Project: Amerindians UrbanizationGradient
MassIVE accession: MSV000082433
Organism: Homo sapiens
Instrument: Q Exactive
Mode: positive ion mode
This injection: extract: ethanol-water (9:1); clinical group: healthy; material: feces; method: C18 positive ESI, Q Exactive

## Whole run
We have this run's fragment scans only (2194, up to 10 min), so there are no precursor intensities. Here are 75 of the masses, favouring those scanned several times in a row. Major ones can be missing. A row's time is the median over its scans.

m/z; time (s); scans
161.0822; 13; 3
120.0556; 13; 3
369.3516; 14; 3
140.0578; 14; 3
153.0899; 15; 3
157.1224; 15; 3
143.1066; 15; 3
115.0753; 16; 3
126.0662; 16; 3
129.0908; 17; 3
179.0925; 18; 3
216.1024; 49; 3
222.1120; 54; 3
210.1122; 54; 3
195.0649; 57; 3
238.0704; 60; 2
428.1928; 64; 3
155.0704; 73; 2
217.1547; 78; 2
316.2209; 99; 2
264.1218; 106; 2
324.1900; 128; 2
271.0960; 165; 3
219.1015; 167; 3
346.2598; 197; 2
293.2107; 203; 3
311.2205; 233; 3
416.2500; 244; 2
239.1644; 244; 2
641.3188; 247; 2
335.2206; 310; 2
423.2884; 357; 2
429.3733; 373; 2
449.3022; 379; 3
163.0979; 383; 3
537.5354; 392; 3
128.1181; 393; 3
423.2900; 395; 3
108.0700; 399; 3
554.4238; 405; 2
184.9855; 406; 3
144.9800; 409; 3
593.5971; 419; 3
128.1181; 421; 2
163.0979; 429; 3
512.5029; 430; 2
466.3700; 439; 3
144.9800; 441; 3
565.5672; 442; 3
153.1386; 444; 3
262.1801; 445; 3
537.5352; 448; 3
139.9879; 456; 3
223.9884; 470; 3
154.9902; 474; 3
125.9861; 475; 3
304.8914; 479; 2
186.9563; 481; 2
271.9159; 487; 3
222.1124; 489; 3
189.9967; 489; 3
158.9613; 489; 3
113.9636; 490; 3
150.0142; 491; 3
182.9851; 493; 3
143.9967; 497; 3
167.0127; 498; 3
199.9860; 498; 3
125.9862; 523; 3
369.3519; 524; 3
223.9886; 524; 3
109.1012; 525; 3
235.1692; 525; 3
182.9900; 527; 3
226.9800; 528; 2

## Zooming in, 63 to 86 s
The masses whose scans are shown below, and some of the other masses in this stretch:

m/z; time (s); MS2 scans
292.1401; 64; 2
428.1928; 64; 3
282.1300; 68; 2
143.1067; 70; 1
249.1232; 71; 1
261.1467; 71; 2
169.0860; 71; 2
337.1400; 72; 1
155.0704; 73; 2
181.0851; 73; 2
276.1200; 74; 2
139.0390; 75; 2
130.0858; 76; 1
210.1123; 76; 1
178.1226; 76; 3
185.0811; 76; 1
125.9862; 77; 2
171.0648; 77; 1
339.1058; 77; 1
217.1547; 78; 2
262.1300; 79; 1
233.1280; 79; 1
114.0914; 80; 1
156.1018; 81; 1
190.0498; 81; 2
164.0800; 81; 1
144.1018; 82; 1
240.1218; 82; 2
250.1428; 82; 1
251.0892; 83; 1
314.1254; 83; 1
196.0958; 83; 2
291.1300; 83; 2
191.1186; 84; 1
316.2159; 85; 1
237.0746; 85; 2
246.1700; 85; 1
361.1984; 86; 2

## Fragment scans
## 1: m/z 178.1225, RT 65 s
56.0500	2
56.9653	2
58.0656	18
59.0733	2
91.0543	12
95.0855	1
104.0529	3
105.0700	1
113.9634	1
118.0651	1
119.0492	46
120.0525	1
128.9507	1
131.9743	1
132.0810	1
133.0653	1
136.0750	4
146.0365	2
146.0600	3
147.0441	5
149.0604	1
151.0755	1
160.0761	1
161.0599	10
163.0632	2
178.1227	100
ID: Composition C11H16NO+; not identified further.
Assigned peaks: 56.0500 C3H6N+ (C8H10O lost); 58.0656 C3H8N+ (C8H8O lost); 91.0543 C7H7+ (C4H9NO lost); 119.0492 C8H7O+ (C3H9N lost); 136.0750 C8H10NO+ (C3H6 lost); 178.1227 C11H16NO+ precursor
Chance of each structure for C11H16NO [M]+: (2-formylphenyl)methyl-trimethylazanium, C[N+](C)(C)Cc1ccccc1C=O 16%; trimethyl(phenacyl)azanium, C[N+](C)(C)CC(=O)c1ccccc1 9%; (3-formylphenyl)methyl-trimethylazanium, C[N+](C)(C)Cc1cccc(C=O)c1 6%; something else 69%

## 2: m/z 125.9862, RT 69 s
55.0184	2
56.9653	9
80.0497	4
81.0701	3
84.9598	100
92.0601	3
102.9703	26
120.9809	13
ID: Reads as calcium adduct ion (CaC3H4NO2+).

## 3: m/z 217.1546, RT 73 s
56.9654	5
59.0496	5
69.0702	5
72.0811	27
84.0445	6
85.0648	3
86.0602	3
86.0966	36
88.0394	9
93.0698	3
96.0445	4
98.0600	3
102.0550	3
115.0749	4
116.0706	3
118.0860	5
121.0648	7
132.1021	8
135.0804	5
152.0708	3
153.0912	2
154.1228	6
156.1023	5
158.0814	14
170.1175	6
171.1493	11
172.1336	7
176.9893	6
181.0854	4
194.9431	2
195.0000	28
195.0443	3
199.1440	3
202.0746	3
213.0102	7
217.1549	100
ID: Ion C10H21N2O3+, likely [M+H]+ of C10H20N2O3; structure open.
Assigned peaks: 59.0496 C3H7O+ (C7H14N2O2 lost); 69.0702 C5H9+ (C5H12N2O3 lost); 72.0811 C4H10N+ (C6H11NO3 lost); 84.0445 C4H6NO+ (C6H15NO2 lost); 85.0648 C5H9O+ (C5H12N2O2 lost); 86.0602 C4H8NO+ (C6H13NO2 lost); 86.0966 C5H12N+ (C5H9NO3 lost); 88.0394 C3H6NO2+ (C7H15NO lost); 93.0698 C7H9+; 96.0445 C5H6NO+; 98.0600 C5H8NO+ (C5H13NO2 lost); 102.0550 C4H8NO2+ (C6H13NO lost); 115.0749 C6H11O2+ (C4H10N2O lost); 116.0706 C5H10NO2+ (C5H11NO lost); 118.0860 C5H12NO2+ (C5H9NO lost); 121.0648 C8H9O+; 132.1021 C6H14NO2+ (C4H7NO lost); 135.0804 C9H11O+; 153.0912 C9H13O2+; 154.1228 C9H16NO+ (CH5NO2 lost); 156.1023 C8H14NO2+ (C2H7NO lost); 158.0814 C7H12NO3+ (C3H9N lost); 170.1175 C9H16NO2+ (CH5NO lost); 171.1493 C9H19N2O+ (CH2O2 lost); 172.1336 C9H18NO2+ (CH3NO lost); 199.1440 C10H19N2O2+ (H2O lost); 217.1549 C10H21N2O3+ precursor
Chance of each structure for C10H20N2O3 [M+H]+: 2-(3-aminobutanoylamino)-3-methylpentanoic acid, CCC(C)C(NC(=O)CC(C)N)C(=O)O 9%; Valylvaline, CC(C)C(N)C(=O)NC(C(=O)O)C(C)C 4%; something else 87%

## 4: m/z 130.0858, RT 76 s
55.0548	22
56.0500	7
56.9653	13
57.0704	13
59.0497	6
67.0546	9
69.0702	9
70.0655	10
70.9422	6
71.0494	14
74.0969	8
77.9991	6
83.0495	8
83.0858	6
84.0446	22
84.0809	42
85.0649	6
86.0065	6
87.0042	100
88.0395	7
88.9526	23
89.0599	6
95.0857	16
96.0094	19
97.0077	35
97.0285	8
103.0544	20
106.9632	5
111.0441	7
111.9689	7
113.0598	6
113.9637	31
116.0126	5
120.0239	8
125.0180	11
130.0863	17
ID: Composition C6H12NO2+; not identified further. Possibly formed in the source.

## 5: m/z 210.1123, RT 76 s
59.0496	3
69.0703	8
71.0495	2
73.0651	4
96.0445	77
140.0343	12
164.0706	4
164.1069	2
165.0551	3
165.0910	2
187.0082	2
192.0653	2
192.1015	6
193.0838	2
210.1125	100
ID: Tentative composition C11H16NO3+.
Assigned peaks: 69.0703 C5H9+ (C6H7NO3 lost); 73.0651 C4H9O+ (C7H7NO2 lost); 96.0445 C5H6NO+ (C6H10O2 lost); 140.0343 C6H6NO3+ (C5H10 lost); 164.0706 C9H10NO2+ (C2H6O lost); 192.1015 C11H14NO2+ (H2O lost); 210.1125 C11H16NO3+ precursor
Chance of each structure for C11H15NO3 [M+H]+: 6-(4-oxo-1-pyridinyl)hexanoic acid, O=C(O)CCCCCn1ccc(=O)cc1 11%; 6-pyridin-3-yloxyhexanoic acid, O=C(O)CCCCCOc1cccnc1 5%; something else 84%

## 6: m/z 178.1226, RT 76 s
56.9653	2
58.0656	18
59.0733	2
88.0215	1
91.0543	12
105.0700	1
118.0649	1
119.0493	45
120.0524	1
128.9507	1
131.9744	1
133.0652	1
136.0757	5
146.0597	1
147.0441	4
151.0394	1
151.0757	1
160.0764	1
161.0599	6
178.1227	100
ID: Composition C11H16NO+; not identified further.
Assigned peaks: 58.0656 C3H8N+ (C8H8O lost); 91.0543 C7H7+ (C4H9NO lost); 119.0493 C8H7O+ (C3H9N lost); 136.0757 C8H10NO+ (C3H6 lost); 178.1227 C11H16NO+ precursor
Chance of each structure for C11H16NO [M]+: (3-formylphenyl)methyl-trimethylazanium, C[N+](C)(C)Cc1cccc(C=O)c1 30%; (2-formylphenyl)methyl-trimethylazanium, C[N+](C)(C)Cc1ccccc1C=O 27%; trimethyl(phenacyl)azanium, C[N+](C)(C)CC(=O)c1ccccc1 16%; (4-formylphenyl)methyl-trimethylazanium, C[N+](C)(C)Cc1ccc(C=O)cc1 4%; something else 23%

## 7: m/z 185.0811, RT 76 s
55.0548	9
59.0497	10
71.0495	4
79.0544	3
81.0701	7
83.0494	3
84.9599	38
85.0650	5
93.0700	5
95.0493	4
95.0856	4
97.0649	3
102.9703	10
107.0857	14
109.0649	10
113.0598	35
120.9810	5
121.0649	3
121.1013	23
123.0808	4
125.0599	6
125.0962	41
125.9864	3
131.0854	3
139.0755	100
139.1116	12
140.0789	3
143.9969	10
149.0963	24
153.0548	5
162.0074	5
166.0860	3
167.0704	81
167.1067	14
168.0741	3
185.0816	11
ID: Ion C9H13O4+, likely [M+H]+ of C9H12O4; structure open.
Assigned peaks: 55.0548 C4H7+ (C5H6O4 lost); 59.0497 C3H7O+ (C6H6O3 lost); 71.0495 C4H7O+ (C5H6O3 lost); 81.0701 C6H9+ (C3H4O4 lost); 85.0650 C5H9O+ (C4H4O3 lost); 93.0700 C7H9+ (C2H4O4 lost); 107.0857 C8H11+ (CH2O4 lost); 109.0649 C7H9O+ (C2H4O3 lost); 113.0598 C6H9O2+ (C3H4O2 lost); 123.0808 C8H11O+ (CH2O3 lost); 125.0599 C7H9O2+ (C2H4O2 lost); 139.0755 C8H11O2+ (CH2O2 lost); 153.0548 C8H9O3+ (CH4O lost); 167.0704 C9H11O3+ (H2O lost); 185.0816 C9H13O4+ precursor

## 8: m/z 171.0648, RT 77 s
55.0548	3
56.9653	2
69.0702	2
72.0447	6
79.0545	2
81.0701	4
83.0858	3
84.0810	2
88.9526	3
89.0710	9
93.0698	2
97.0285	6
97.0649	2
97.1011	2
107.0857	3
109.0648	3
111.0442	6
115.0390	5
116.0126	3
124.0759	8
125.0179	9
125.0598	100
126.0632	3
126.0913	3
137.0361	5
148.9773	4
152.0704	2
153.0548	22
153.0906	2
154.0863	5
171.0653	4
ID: Ion C8H11O4+, likely [M+H]+ of C8H10O4; structure open.
Assigned peaks: 97.0285 C5H5O2+ (C3H6O2 lost); 111.0442 C6H7O2+ (C2H4O2 lost); 115.0390 C5H7O3+ (C3H4O lost); 125.0598 C7H9O2+ (CH2O2 lost); 153.0548 C8H9O3+ (H2O lost); 171.0653 C8H11O4+ precursor
Chance of each structure for C8H10O4 [M+H]+: Penicillic acid, C=C(C)C(=O)C(=CC(=O)O)OC 14%; 5-hydroxy-4-methoxy-5-prop-1-en-2-ylfuran-2-one, C=C(C)C1(O)OC(=O)C=C1OC 6%; something else 80%

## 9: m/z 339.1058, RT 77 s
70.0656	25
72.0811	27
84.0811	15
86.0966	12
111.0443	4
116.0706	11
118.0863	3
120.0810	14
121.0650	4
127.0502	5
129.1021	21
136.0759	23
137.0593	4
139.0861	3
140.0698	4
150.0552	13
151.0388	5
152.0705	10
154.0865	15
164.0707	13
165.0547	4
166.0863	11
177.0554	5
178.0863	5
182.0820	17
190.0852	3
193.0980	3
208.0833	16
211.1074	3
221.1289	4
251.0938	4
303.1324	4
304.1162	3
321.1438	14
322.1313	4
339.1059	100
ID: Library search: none. Formula: undetermined. By mass alone: 127.0502 C5H7N2O2+, 120.0810 C8H10N+, 118.0863 C5H12NO2+, 116.0706 C5H10NO2+, 111.0443 C6H7O2+, 86.0966 C5H12N+, 84.0811 C5H10N+, 72.0811 C4H10N+, 70.0656 C4H8N+. Commonly read as 120.0810 (phenylalanine immonium), 86.0966 (leucine or isoleucine immonium), 84.0811 (lysine or pipecolate immonium), though other structures fit.

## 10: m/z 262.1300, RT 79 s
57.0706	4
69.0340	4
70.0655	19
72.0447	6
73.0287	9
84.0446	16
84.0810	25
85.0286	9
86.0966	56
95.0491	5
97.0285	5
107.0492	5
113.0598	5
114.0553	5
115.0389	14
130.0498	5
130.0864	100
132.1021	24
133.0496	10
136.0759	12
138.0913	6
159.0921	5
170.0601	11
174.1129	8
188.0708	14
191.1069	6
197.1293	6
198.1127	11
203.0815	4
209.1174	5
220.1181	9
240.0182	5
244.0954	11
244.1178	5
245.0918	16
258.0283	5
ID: Tentative composition C11H20NO6+.
Assigned peaks: 57.0706 C4H9+; 69.0340 C4H5O+ (C7H15NO5 lost); 70.0655 C4H8N+ (C7H12O6 lost); 72.0447 C3H6NO+ (C8H14O5 lost); 73.0287 C3H5O2+ (C8H15NO4 lost); 84.0446 C4H6NO+ (C7H14O5 lost); 84.0810 C5H10N+ (C6H10O6 lost); 85.0286 C4H5O2+ (C7H15NO4 lost); 86.0966 C5H12N+ (C6H8O6 lost); 95.0491 C6H7O+ (C5H13NO5 lost); 97.0285 C5H5O2+ (C6H15NO4 lost); 107.0492 C7H7O+; 113.0598 C6H9O2+ (C5H11NO4 lost); 114.0553 C5H8NO2+ (C6H12O4 lost); 115.0389 C5H7O3+ (C6H13NO3 lost); 130.0498 C5H8NO3+ (C6H12O3 lost); 130.0864 C6H12NO2+ (C5H8O4 lost); 132.1021 C6H14NO2+ (C5H6O4 lost); 133.0496 C5H9O4+ (C6H11NO2 lost); 136.0759 C8H10NO+; 138.0913 C8H12NO+ (C3H8O5 lost); 174.1129 C8H16NO3+ (C3H4O3 lost); 198.1127 C10H16NO3+ (CH2O2 + H2O lost); 220.1181 C9H18NO5+ (C2H2O lost); 244.0954 C11H16O6+•; 244.1178 C11H18NO5+ (H2O lost)

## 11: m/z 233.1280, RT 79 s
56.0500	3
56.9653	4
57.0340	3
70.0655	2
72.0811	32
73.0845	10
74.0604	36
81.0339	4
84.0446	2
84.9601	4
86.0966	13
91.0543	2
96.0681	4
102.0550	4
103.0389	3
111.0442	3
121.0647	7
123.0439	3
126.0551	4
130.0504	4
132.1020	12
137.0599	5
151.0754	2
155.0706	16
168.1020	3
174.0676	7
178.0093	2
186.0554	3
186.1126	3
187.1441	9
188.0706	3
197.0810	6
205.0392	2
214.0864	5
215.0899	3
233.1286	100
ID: Tentative composition C13H17N2O2+. This scan alone may not settle the call.
Assigned peaks: 56.0500 C3H6N+ (C10H11NO2 lost); 57.0340 C3H5O+ (C10H12N2O lost); 70.0655 C4H8N+ (C9H9NO2 lost); 72.0811 C4H10N+ (C9H7NO2 lost); 74.0604 C3H8NO+ (C10H9NO lost); 81.0339 C5H5O+ (C8H12N2O lost); 84.0446 C4H6NO+ (C9H11NO lost); 86.0966 C5H12N+ (C8H5NO2 lost); 91.0543 C7H7+ (C6H10N2O2 lost); 102.0550 C4H8NO2+ (C9H9N lost); 111.0442 C6H7O2+ (C7H10N2 lost); 121.0647 C8H9O+ (C5H8N2O lost); 123.0439 C7H7O2+ (C6H10N2 lost); 126.0551 C6H8NO2+ (C7H9N lost); 137.0599 C8H9O2+ (C5H8N2 lost); 151.0754 C9H11O2+ (C4H6N2 lost); 168.1020 C9H14NO2+ (C4H3N lost); 174.0676 C11H10O2+•; 188.0706 C11H10NO2+ (C2H7N lost); 233.1286 C13H17N2O2+ precursor

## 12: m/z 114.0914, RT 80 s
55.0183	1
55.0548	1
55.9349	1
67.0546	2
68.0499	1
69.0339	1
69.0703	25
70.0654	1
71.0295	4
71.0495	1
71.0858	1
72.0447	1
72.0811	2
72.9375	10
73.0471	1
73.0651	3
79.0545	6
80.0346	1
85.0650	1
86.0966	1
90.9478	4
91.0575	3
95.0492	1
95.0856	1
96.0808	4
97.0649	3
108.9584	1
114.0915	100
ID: Composition C6H12NO+; not identified further.
Assigned peaks: 55.0548 C4H7+ (C2H5NO lost); 67.0546 C5H7+ (CH5NO lost); 68.0499 C4H6N+ (C2H6O lost); 69.0703 C5H9+ (CH3NO lost); 71.0495 C4H7O+ (C2H5N lost); 72.0811 C4H10N+ (C2H2O lost); 73.0651 C4H9O+ (C2H3N lost); 79.0545 C6H7+ (H2O + NH3 lost); 85.0650 C5H9O+ (CH3N lost); 96.0808 C6H10N+ (H2O lost); 97.0649 C6H9O+ (NH3 lost); 114.0915 C6H12NO+ precursor

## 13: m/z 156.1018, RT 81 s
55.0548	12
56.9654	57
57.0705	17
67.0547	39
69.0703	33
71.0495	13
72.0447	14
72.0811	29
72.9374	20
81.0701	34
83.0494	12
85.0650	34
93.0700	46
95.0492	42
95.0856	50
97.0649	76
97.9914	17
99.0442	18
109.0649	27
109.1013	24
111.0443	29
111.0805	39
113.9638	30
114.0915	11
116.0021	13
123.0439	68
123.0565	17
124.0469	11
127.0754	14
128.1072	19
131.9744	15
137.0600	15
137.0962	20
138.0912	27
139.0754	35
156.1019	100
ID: Ion C8H14NO2+, likely [M+H]+ of C8H13NO2; structure open.
Assigned peaks: 55.0548 C4H7+ (C4H7NO2 lost); 57.0705 C4H9+ (C4H5NO2 lost); 67.0547 C5H7+ (C3H7NO2 lost); 69.0703 C5H9+ (C3H5NO2 lost); 71.0495 C4H7O+ (C4H7NO lost); 72.0447 C3H6NO+ (C5H8O lost); 72.0811 C4H10N+ (C4H4O2 lost); 81.0701 C6H9+ (C2H5NO2 lost); 83.0494 C5H7O+ (C3H7NO lost); 85.0650 C5H9O+ (C3H5NO lost); 93.0700 C7H9+ (CH5NO2 lost); 95.0492 C6H7O+ (C2H7NO lost); 95.0856 C7H11+ (CH3NO2 lost); 97.0649 C6H9O+ (C2H5NO lost); 99.0442 C5H7O2+ (C3H7N lost); 109.0649 C7H9O+ (CH5NO lost); 111.0443 C6H7O2+ (C2H7N lost); 111.0805 C7H11O+ (CH3NO lost); 114.0915 C6H12NO+ (C2H2O lost); 127.0754 C7H11O2+ (CH3N lost); 128.1072 C7H14NO+ (CO lost); 138.0912 C8H12NO+ (H2O lost); 139.0754 C8H11O2+ (NH3 lost); 156.1019 C8H14NO2+ precursor

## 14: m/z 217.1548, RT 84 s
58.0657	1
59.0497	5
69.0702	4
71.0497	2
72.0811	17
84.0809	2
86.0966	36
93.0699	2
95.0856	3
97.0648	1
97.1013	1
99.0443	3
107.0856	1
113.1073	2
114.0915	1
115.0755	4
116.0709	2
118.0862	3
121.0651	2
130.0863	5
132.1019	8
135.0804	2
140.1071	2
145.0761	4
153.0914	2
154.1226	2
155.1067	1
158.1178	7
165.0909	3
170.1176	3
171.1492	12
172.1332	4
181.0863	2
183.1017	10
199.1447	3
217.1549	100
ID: Ion C10H21N2O3+, likely [M+H]+ of C10H20N2O3; structure open. Class: Carboxylic acids and derivatives.
Assigned peaks: 58.0657 C3H8N+ (C7H13NO3 lost); 59.0497 C3H7O+ (C7H14N2O2 lost); 69.0702 C5H9+ (C5H12N2O3 lost); 71.0497 C4H7O+ (C6H14N2O2 lost); 72.0811 C4H10N+ (C6H11NO3 lost); 84.0809 C5H10N+ (C5H11NO3 lost); 86.0966 C5H12N+ (C5H9NO3 lost); 93.0699 C7H9+; 95.0856 C7H11+ (C3H10N2O3 lost); 97.1013 C7H13+ (C3H8N2O3 lost); 99.0443 C5H7O2+ (C5H14N2O lost); 113.1073 C6H13N2+ (C4H8O3 lost); 114.0915 C6H12NO+ (C4H9NO2 lost); 115.0755 C6H11O2+ (C4H10N2O lost); 116.0709 C5H10NO2+ (C5H11NO lost); 118.0862 C5H12NO2+ (C5H9NO lost); 121.0651 C8H9O+; 130.0863 C6H12NO2+ (C4H9NO lost); 132.1019 C6H14NO2+ (C4H7NO lost); 135.0804 C9H11O+; 140.1071 C8H14NO+ (C2H7NO2 lost); 153.0914 C9H13O2+; 154.1226 C9H16NO+ (CH5NO2 lost); 158.1178 C8H16NO2+ (C2H5NO lost); 170.1176 C9H16NO2+ (CH5NO lost); 171.1492 C9H19N2O+ (CH2O2 lost); 172.1332 C9H18NO2+ (CH3NO lost); 199.1447 C10H19N2O2+ (H2O lost); 217.1549 C10H21N2O3+ precursor

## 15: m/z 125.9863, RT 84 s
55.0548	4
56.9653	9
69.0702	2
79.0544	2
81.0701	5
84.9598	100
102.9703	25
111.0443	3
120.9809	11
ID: Reads as calcium adduct ion (CaC3H4NO2+).

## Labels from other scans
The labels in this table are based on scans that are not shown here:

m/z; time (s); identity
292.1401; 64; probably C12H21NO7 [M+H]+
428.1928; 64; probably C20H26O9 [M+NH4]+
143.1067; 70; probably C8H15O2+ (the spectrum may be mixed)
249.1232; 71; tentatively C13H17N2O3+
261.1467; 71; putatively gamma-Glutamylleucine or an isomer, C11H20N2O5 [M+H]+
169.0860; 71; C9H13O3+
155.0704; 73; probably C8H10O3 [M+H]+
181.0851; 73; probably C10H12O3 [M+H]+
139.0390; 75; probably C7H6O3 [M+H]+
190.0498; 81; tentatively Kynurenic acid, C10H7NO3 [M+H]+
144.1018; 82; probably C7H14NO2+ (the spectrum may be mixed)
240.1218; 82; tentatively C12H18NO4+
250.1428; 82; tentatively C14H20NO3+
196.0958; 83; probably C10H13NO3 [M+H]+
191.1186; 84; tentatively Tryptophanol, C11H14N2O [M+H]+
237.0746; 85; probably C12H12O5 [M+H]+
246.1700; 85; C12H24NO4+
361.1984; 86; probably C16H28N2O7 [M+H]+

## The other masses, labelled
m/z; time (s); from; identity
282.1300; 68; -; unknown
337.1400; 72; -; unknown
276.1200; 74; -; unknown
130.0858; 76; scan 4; probably C6H12NO2+
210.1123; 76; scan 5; tentatively C11H16NO3+
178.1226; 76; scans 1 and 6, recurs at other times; C11H16NO+ (perhaps background, or a peak's tail)
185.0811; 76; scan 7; probably C9H12O4 [M+H]+
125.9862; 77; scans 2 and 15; probably a calcium adduct ion
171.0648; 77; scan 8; probably C8H10O4 [M+H]+
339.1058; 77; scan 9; unknown
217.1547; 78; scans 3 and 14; probably C10H20N2O3 [M+H]+
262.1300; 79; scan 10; tentatively C11H20NO6+
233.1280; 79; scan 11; tentatively C13H17N2O2+
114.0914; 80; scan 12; C6H12NO+
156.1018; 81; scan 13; probably C8H13NO2 [M+H]+
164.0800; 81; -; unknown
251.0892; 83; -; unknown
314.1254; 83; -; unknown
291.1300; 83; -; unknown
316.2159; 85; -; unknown